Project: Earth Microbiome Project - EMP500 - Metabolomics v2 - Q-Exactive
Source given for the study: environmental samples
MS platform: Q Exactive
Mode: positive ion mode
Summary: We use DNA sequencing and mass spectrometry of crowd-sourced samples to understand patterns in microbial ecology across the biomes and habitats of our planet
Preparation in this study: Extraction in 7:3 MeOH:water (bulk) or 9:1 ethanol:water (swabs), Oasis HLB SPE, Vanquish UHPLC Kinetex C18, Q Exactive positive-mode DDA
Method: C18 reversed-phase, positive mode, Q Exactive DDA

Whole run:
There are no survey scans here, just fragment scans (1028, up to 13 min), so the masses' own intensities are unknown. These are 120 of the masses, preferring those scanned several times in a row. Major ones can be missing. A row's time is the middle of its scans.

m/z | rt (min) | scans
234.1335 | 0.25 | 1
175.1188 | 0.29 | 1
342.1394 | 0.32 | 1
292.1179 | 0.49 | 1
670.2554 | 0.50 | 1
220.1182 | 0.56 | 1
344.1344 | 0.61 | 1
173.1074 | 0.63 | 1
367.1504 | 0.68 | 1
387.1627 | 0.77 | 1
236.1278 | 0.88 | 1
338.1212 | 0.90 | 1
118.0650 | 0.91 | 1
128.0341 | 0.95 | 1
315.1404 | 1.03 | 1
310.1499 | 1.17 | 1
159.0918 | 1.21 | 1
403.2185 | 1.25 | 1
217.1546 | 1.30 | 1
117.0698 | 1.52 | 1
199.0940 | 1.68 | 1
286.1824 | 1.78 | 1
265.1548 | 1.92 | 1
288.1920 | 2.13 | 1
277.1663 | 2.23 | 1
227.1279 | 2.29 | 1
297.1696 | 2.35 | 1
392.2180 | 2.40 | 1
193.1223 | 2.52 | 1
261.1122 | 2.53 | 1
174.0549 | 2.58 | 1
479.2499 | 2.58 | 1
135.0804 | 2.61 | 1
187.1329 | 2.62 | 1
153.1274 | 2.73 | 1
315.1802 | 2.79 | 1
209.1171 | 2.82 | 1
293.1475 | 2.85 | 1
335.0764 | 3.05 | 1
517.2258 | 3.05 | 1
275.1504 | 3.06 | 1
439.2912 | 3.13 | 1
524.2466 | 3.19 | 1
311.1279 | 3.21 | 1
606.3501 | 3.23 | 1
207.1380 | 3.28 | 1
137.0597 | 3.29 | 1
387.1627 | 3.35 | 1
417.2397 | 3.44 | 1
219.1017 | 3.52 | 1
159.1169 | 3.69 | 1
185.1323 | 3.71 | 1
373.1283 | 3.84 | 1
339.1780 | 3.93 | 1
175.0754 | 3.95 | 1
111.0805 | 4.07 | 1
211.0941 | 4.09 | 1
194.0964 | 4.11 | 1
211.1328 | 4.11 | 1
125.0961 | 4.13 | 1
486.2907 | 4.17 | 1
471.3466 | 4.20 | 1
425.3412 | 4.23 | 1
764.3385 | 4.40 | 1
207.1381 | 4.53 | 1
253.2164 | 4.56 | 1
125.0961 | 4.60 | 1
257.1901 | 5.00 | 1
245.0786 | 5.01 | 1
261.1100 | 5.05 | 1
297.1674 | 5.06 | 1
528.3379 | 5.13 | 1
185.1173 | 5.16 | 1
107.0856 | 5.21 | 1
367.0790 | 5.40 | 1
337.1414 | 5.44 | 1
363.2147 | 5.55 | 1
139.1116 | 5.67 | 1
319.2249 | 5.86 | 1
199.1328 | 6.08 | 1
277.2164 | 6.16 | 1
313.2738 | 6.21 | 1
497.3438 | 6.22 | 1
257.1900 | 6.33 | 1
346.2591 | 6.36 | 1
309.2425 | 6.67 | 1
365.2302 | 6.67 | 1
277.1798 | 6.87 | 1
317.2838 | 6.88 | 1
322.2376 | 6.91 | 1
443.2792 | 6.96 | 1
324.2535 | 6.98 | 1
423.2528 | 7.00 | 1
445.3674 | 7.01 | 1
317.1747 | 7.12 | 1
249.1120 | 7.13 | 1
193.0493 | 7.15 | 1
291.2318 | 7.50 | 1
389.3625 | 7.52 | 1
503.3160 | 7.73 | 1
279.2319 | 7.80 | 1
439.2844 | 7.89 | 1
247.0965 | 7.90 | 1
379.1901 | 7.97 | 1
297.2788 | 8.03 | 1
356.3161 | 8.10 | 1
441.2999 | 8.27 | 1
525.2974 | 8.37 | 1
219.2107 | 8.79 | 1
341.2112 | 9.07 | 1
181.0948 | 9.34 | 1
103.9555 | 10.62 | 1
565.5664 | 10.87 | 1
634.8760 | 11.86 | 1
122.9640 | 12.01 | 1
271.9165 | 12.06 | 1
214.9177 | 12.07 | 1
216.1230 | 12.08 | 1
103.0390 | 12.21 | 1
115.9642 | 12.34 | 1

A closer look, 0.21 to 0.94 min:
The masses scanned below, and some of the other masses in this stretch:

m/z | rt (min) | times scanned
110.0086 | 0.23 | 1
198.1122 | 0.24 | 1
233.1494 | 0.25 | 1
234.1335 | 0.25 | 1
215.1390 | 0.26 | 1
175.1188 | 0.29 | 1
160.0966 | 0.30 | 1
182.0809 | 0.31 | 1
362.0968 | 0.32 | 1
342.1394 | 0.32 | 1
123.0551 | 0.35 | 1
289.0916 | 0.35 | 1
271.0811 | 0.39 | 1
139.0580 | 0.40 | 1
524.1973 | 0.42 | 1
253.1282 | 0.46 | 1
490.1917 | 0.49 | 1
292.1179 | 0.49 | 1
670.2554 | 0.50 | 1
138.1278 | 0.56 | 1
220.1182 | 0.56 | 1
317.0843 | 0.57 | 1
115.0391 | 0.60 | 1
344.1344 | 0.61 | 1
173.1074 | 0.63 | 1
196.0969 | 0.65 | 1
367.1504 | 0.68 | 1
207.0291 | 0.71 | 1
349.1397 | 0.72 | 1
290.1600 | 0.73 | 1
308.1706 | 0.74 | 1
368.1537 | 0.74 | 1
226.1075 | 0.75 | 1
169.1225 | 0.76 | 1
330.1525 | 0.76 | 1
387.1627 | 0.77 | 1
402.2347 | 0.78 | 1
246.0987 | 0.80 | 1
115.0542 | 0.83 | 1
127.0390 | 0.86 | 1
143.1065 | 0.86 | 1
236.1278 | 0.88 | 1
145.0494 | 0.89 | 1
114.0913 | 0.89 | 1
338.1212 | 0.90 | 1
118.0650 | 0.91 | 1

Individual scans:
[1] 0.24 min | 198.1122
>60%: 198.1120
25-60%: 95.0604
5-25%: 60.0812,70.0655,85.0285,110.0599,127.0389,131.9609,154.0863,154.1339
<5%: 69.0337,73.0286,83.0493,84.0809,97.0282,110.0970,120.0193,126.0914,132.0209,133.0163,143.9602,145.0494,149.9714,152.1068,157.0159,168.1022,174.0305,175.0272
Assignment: The ion is C10H16NO3+. Possibly formed in the source.

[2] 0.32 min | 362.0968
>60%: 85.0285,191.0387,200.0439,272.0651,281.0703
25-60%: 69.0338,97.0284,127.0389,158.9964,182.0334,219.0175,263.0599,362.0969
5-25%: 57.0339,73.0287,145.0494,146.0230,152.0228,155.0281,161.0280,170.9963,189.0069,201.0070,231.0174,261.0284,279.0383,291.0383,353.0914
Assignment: Losses from the precursor: C6H10O5 to 200.0439, C6H12O6 to 182.0334. Small ions: 145.0494 C6H9O4+, 127.0389 C6H7O3+, 97.0284 C5H5O2+, 85.0285 C4H5O2+, 73.0287 C3H5O2+, 69.0338 C4H5O+, 57.0339 C3H5O+.

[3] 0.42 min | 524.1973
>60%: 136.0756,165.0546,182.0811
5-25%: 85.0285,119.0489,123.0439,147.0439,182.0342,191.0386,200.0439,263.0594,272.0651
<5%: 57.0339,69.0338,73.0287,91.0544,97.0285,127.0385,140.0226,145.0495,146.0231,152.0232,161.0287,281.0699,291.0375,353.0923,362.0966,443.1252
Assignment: Small ions: 136.0756 C8H10NO+, 123.0439 C7H7O2+, 85.0285 C4H5O2+. Possible markers: 136.0756 (tyrosine immonium).

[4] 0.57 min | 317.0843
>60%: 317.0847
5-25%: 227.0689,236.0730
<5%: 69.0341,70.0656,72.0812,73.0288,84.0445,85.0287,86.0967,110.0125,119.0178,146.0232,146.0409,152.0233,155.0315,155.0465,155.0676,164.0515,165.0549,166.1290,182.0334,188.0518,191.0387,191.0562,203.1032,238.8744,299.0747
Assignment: Losses from the precursor: H2O to 299.0747, C6H10O5 to 155.0315. Small ions: 86.0967 C5H12N+, 85.0287 C4H5O2+, 84.0445 C4H6NO+, 73.0288 C3H5O2+, 72.0812 C4H10N+, 70.0656 C4H8N+.

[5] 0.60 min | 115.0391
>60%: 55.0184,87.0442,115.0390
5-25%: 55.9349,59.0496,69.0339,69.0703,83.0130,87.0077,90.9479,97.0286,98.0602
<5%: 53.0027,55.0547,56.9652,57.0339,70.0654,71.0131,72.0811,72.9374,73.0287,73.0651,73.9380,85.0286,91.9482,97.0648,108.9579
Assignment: Likely formula C5H6O3 ([M+H]+, ion C5H7O3+). (p = 0.77).
Peak formulas, by exact mass: 115.0390: C5H7O3+ precursor; 97.0286: C5H5O2+ loss of H2O; 87.0442: C4H7O2+ loss of CO; 87.0077: C3H3O3+ loss of C2H4; 83.0130: C4H3O2+ loss of CH4O; 69.0339: C4H5O+ loss of CH2O2; 59.0496: C3H7O+ loss of C2O2; 55.0184: C3H3O+ loss of C2H4O2

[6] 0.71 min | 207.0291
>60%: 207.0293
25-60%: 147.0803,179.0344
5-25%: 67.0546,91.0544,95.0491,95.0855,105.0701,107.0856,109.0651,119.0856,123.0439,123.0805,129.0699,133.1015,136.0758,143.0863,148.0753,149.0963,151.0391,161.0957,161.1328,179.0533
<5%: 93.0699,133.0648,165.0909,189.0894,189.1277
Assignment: Best ion formula, uncertain: C10H7O5+.

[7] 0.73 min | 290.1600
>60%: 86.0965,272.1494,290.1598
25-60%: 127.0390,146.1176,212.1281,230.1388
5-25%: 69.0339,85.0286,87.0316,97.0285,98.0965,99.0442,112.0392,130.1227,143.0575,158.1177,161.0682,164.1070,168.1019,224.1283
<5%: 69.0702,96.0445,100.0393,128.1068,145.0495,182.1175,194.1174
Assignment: Best ion formula, uncertain: C13H24NO6+. (p = 0.56).
Peak formulas, by exact mass: 290.1598: C13H24NO6+ precursor; 272.1494: C13H22NO5+ loss of H2O; 230.1388: C11H20NO4+ loss of C2H4O2; 224.1283: C12H18NO3+; 212.1281: C11H18NO3+ loss of C2H6O3; 168.1019: C9H14NO2+; 164.1070: C10H14NO+; 158.1177: C8H16NO2+; 146.1176: C7H16NO2+; 130.1227: C7H16NO+; 128.1068: C7H14NO+; 127.0390: C6H7O3+; 112.0392: C5H6NO2+; 99.0442: C5H7O2+; 98.0965: C6H12N+; 97.0285: C5H5O2+; 86.0965: C5H12N+; 85.0286: C4H5O2+; 69.0702: C5H9+; 69.0339: C4H5O+

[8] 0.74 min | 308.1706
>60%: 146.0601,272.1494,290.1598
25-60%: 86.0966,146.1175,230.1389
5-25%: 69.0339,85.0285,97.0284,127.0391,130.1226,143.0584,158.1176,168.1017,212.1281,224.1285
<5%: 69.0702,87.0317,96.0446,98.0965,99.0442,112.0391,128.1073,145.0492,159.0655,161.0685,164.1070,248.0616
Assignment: Likely formula C13H25NO7 ([M+H]+, ion C13H26NO7+). (p = 0.91). Likely class: Carboxylic acids and derivatives.
Peak formulas, by exact mass: 290.1598: C13H24NO6+ loss of H2O; 272.1494: C13H22NO5+ loss of 2 H2O; 230.1389: C11H20NO4+ loss of C2H6O3; 224.1285: C12H18NO3+; 212.1281: C11H18NO3+; 168.1017: C9H14NO2+; 164.1070: C10H14NO+; 158.1176: C8H16NO2+; 146.1175: C7H16NO2+; 146.0601: C9H8NO+; 130.1226: C7H16NO+; 128.1073: C7H14NO+; 127.0391: C6H7O3+; 97.0284: C5H5O2+; 86.0966: C5H12N+; 85.0285: C4H5O2+; 69.0339: C4H5O+

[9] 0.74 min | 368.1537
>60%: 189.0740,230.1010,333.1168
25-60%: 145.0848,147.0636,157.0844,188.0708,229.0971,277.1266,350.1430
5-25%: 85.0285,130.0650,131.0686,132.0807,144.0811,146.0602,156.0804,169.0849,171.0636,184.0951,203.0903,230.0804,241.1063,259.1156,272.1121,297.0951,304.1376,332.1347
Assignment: Best ion formula, uncertain: C17H23N2O7+. The selected precursor is its M+1 isotope peak.

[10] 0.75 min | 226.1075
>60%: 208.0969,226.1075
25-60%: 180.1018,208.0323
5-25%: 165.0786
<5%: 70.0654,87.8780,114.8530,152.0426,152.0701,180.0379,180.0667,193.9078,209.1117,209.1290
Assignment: The ion is C11H16NO4+. (p = 0.99).
Peak formulas, by exact mass: 226.1075: C11H16NO4+ precursor; 208.0969: C11H14NO3+ loss of H2O; 180.1018: C10H14NO2+ loss of CH2O2; 165.0786: C9H11NO2+•

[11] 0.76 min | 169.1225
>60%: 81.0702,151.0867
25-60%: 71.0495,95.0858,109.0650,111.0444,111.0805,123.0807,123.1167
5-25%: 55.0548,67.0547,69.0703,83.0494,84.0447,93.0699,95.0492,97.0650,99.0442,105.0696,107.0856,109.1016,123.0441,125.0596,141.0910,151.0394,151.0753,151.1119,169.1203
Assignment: Likely formula C10H16O2 ([M+H]+, ion C10H17O2+). (p = 1.00).
Peak formulas, by exact mass: 169.1203: C10H17O2+ precursor; 151.1119: C10H15O+ loss of H2O; 141.0910: C8H13O2+ loss of C2H4; 125.0596: C7H9O2+ loss of C3H8; 123.1167: C9H15+ loss of CH2O2; 123.0807: C8H11O+ loss of C2H6O; 111.0805: C7H11O+ loss of C3H6O; 111.0444: C6H7O2+ loss of C4H10; 109.1016: C8H13+ loss of C2H4O2; 109.0650: C7H9O+ loss of C3H8O; 107.0856: C8H11+ loss of C2H6O2; 105.0696: C8H9+; 99.0442: C5H7O2+ loss of C5H10; 97.0650: C6H9O+ loss of C4H8O; 95.0858: C7H11+ loss of C3H6O2; 95.0492: C6H7O+ loss of C4H10O; 93.0699: C7H9+ loss of C3H8O2; 83.0494: C5H7O+ loss of C5H10O; 81.0702: C6H9+ loss of C4H8O2; 71.0495: C4H7O+ loss of C6H10O; 69.0703: C5H9+; 67.0547: C5H7+; 55.0548: C4H7+
Candidates for C10H16O2 [M+H]+, with the chance of each: Geranic acid, CC(C)=CCCC(C)=CC(=O)O, p=0.18; 2,6-dimethylhepta-1,5-dien-1-yl formate, CC(C)=CCCC(C)=COC=O, p=0.06; 2,4-dimethylocta-2,4-dienoic acid, CCCC=C(C)C=C(C)C(=O)O, p=0.05; Jasmine lactone, CCC=CCC1CCCC(=O)O1, p=0.04; something else, p=0.67

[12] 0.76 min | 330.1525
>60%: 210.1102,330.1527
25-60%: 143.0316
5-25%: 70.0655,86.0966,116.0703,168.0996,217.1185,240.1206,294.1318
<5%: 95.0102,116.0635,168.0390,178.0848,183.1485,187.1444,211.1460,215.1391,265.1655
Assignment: Elutes with scan 8, and together they fit one molecule, C13H25NO7, as [M+H]+ there and [M+Na]+ here. That would make the ion C13H25NNaO7+.
Peak formulas, by exact mass: 330.1527: C13H25NNaO7+ precursor; 240.1206: C10H19NNaO4+ loss of C3H6O3; 210.1102: C9H17NNaO3+; 168.0996: C7H15NNaO2+; 143.0316: C4H8NaO4+; 116.0703: C5H10NO2+; 86.0966: C5H12N+; 70.0655: C4H8N+

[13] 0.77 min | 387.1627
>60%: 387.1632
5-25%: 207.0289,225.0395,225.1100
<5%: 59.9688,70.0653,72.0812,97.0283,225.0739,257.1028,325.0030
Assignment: Losses from the precursor: C6H10O5 to 225.1100. Small ions: 97.0283 C5H5O2+, 72.0812 C4H10N+, 70.0653 C4H8N+. Possible markers: 70.0653 (proline immonium).

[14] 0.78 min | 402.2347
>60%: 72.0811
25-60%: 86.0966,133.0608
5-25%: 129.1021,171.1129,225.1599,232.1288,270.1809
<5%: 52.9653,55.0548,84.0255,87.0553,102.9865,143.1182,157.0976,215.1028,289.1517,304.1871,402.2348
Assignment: Likely formula C17H31N5O6 ([M+H]+, ion C17H32N5O6+). (p = 1.00). Likely class: Polypeptides.
Peak formulas, by exact mass: 402.2348: C17H32N5O6+ precursor; 270.1809: C13H24N3O3+; 232.1288: C9H18N3O4+; 225.1599: C12H21N2O2+; 171.1129: C8H15N2O2+; 133.0608: C4H9N2O3+; 129.1021: C6H13N2O+; 86.0966: C5H12N+; 72.0811: C4H10N+
Candidates for C17H31N5O6 [M+H]+, with the chance of each: CCC(C)C(N)C(=O)NCC(=O)NC(C(=O)NC(CC(N)=O)C(=O)O)C(C)C (in silico), p=0.10; CC(C)CC(N)C(=O)NCC(=O)NC(C(=O)NC(CC(N)=O)C(=O)O)C(C)C (in silico), p=0.06; something else, p=0.84

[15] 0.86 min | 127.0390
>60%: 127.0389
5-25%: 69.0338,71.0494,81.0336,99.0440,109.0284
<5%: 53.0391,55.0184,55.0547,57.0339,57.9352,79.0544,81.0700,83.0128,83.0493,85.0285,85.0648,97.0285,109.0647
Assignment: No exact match. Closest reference: patulin, O=C1C=C2C(=CCOC2O)O1 ([M+H]+ 155.0339), shifted by -27.9949 (-CO). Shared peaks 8, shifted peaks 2. That gives C6H6O3 ([M+H]+). The scaffold is a hypothesis.
Peak formulas, by exact mass: 127.0389: C6H7O3+ precursor; 109.0284: C6H5O2+ loss of H2O; 99.0440: C5H7O2+ loss of CO; 85.0285: C4H5O2+ loss of C2H2O; 83.0493: C5H7O+ loss of CO2; 83.0128: C4H3O2+ loss of C2H4O; 81.0336: C5H5O+ loss of CH2O2; 71.0494: C4H7O+ loss of C2O2; 57.0339: C3H5O+ loss of C3H2O2; 55.0547: C4H7+ loss of C2O3; 55.0184: C3H3O+ loss of C3H4O2; 53.0391: C4H5+ loss of C2H2O3

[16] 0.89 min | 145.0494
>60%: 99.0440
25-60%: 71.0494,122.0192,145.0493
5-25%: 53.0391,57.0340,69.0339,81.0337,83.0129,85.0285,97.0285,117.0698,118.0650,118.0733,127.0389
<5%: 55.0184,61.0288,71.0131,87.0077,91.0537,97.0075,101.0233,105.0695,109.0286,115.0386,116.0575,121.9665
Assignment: The ion is C6H9O4+. (p = 1.00).
Peak formulas, by exact mass: 145.0493: C6H9O4+ precursor; 127.0389: C6H7O3+ loss of H2O; 99.0440: C5H7O2+ loss of CH2O2; 97.0285: C5H5O2+ loss of CH4O2; 85.0285: C4H5O2+ loss of C2H4O2; 83.0129: C4H3O2+ loss of C2H6O2; 81.0337: C5H5O+ loss of CH2O2 + H2O; 71.0494: C4H7O+ loss of C2H2O3; 69.0339: C4H5O+ loss of C2H4O3; 57.0340: C3H5O+ loss of C3H4O3; 55.0184: C3H3O+ loss of C3H6O3; 53.0391: C4H5+ loss of C2H4O4

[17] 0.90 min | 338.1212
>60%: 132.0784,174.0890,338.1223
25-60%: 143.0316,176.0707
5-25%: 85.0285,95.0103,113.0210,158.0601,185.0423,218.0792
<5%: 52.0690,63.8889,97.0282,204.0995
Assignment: Ranked ion formulas (unconfirmed): C14H21NNaO7+ 0.54. If right, neutral C14H21NO7, [M+Na]+. Assuming C14H21NNaO7+: fragments: 218.0792 C10H13NNaO3+, 204.0995 C10H15NNaO2+, 185.0423 C6H10NaO5+, 176.0707 C10H10NO2+, 174.0890 C9H13NNaO+, 158.0601 C10H8NO+, 143.0316 C4H8NaO4+, 132.0784 C7H11NNa+, 113.0210 C3H6NaO3+, 95.0103 C3H4NaO2+, 85.0285 C4H5O2+.

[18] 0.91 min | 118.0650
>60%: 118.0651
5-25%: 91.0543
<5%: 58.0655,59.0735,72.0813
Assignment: The ion is C8H8N+. (p = 1.00). Likely class: Indoles and derivatives.
Peak formulas, by exact mass: 118.0651: C8H8N+ precursor; 91.0543: C7H7+ loss of HCN

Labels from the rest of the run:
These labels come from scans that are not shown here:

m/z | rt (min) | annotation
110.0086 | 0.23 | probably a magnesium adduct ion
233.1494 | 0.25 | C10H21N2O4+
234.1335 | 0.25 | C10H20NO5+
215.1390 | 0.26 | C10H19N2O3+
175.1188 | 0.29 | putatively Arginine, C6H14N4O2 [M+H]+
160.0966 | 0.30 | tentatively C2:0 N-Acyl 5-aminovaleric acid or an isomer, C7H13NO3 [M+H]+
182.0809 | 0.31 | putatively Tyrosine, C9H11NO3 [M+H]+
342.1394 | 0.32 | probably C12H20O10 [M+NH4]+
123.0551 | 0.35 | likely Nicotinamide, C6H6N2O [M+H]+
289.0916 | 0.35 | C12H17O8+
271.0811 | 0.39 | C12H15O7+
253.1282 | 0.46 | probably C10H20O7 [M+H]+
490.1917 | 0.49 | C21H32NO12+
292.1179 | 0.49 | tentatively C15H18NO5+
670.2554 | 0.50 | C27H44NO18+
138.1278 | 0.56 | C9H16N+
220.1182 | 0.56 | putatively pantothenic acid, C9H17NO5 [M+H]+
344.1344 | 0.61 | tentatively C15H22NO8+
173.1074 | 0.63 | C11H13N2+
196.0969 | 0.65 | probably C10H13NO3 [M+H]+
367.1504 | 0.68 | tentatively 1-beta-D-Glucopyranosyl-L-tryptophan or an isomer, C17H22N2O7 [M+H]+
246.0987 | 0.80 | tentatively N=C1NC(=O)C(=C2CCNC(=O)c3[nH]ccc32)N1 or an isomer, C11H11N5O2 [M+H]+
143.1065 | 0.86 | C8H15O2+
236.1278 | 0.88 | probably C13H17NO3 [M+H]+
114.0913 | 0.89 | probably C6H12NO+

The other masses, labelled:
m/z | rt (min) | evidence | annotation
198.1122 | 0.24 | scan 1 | probably C10H16NO3+
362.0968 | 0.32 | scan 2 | unassigned
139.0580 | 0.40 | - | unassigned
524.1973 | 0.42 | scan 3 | unassigned
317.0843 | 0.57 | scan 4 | unassigned
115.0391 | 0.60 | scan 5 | probably C5H6O3 [M+H]+
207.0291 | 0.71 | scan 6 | tentatively C10H7O5+
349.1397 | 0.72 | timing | probably [M+H-H2O]+ of the molecule that gives 367.1504 (tentatively 1-beta-D-Glucopyranosyl-L-tryptophan or an isomer)
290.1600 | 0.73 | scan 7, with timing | probably [M+H-H2O]+ of the molecule that gives 308.1706 (C13H25NO7)
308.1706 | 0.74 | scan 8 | probably C13H25NO7 [M+H]+
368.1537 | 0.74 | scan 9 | perhaps an isotope peak of C17H23N2O7+
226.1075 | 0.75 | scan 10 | C11H16NO4+
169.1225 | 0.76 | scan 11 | probably C10H16O2 [M+H]+
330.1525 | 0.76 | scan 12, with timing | probably [M+Na]+ of the molecule that gives 308.1706 (C13H25NO7)
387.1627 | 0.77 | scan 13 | unassigned
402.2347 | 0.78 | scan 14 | probably C17H31N5O6 [M+H]+
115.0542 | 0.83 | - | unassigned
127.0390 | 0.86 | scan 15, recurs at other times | probably C6H6O3 [M+H]+ (perhaps background, or a peak's tail)
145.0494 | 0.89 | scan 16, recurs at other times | C6H9O4+ (perhaps background, or a peak's tail)
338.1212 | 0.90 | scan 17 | unassigned
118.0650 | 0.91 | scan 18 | C8H8N+

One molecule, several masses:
- At 0.68 min, 2 masses probably come from one molecule, tentatively 1-beta-D-Glucopyranosyl-L-tryptophan or an isomer (C17H22N2O7): 367.1504 [M+H]+ and 349.1397 [M+H-H2O]+.
- At 0.74 min, 3 masses probably come from one molecule, C13H25NO7: 308.1706 [M+H]+, 330.1525 [M+Na]+ and 290.1600 [M+H-H2O]+.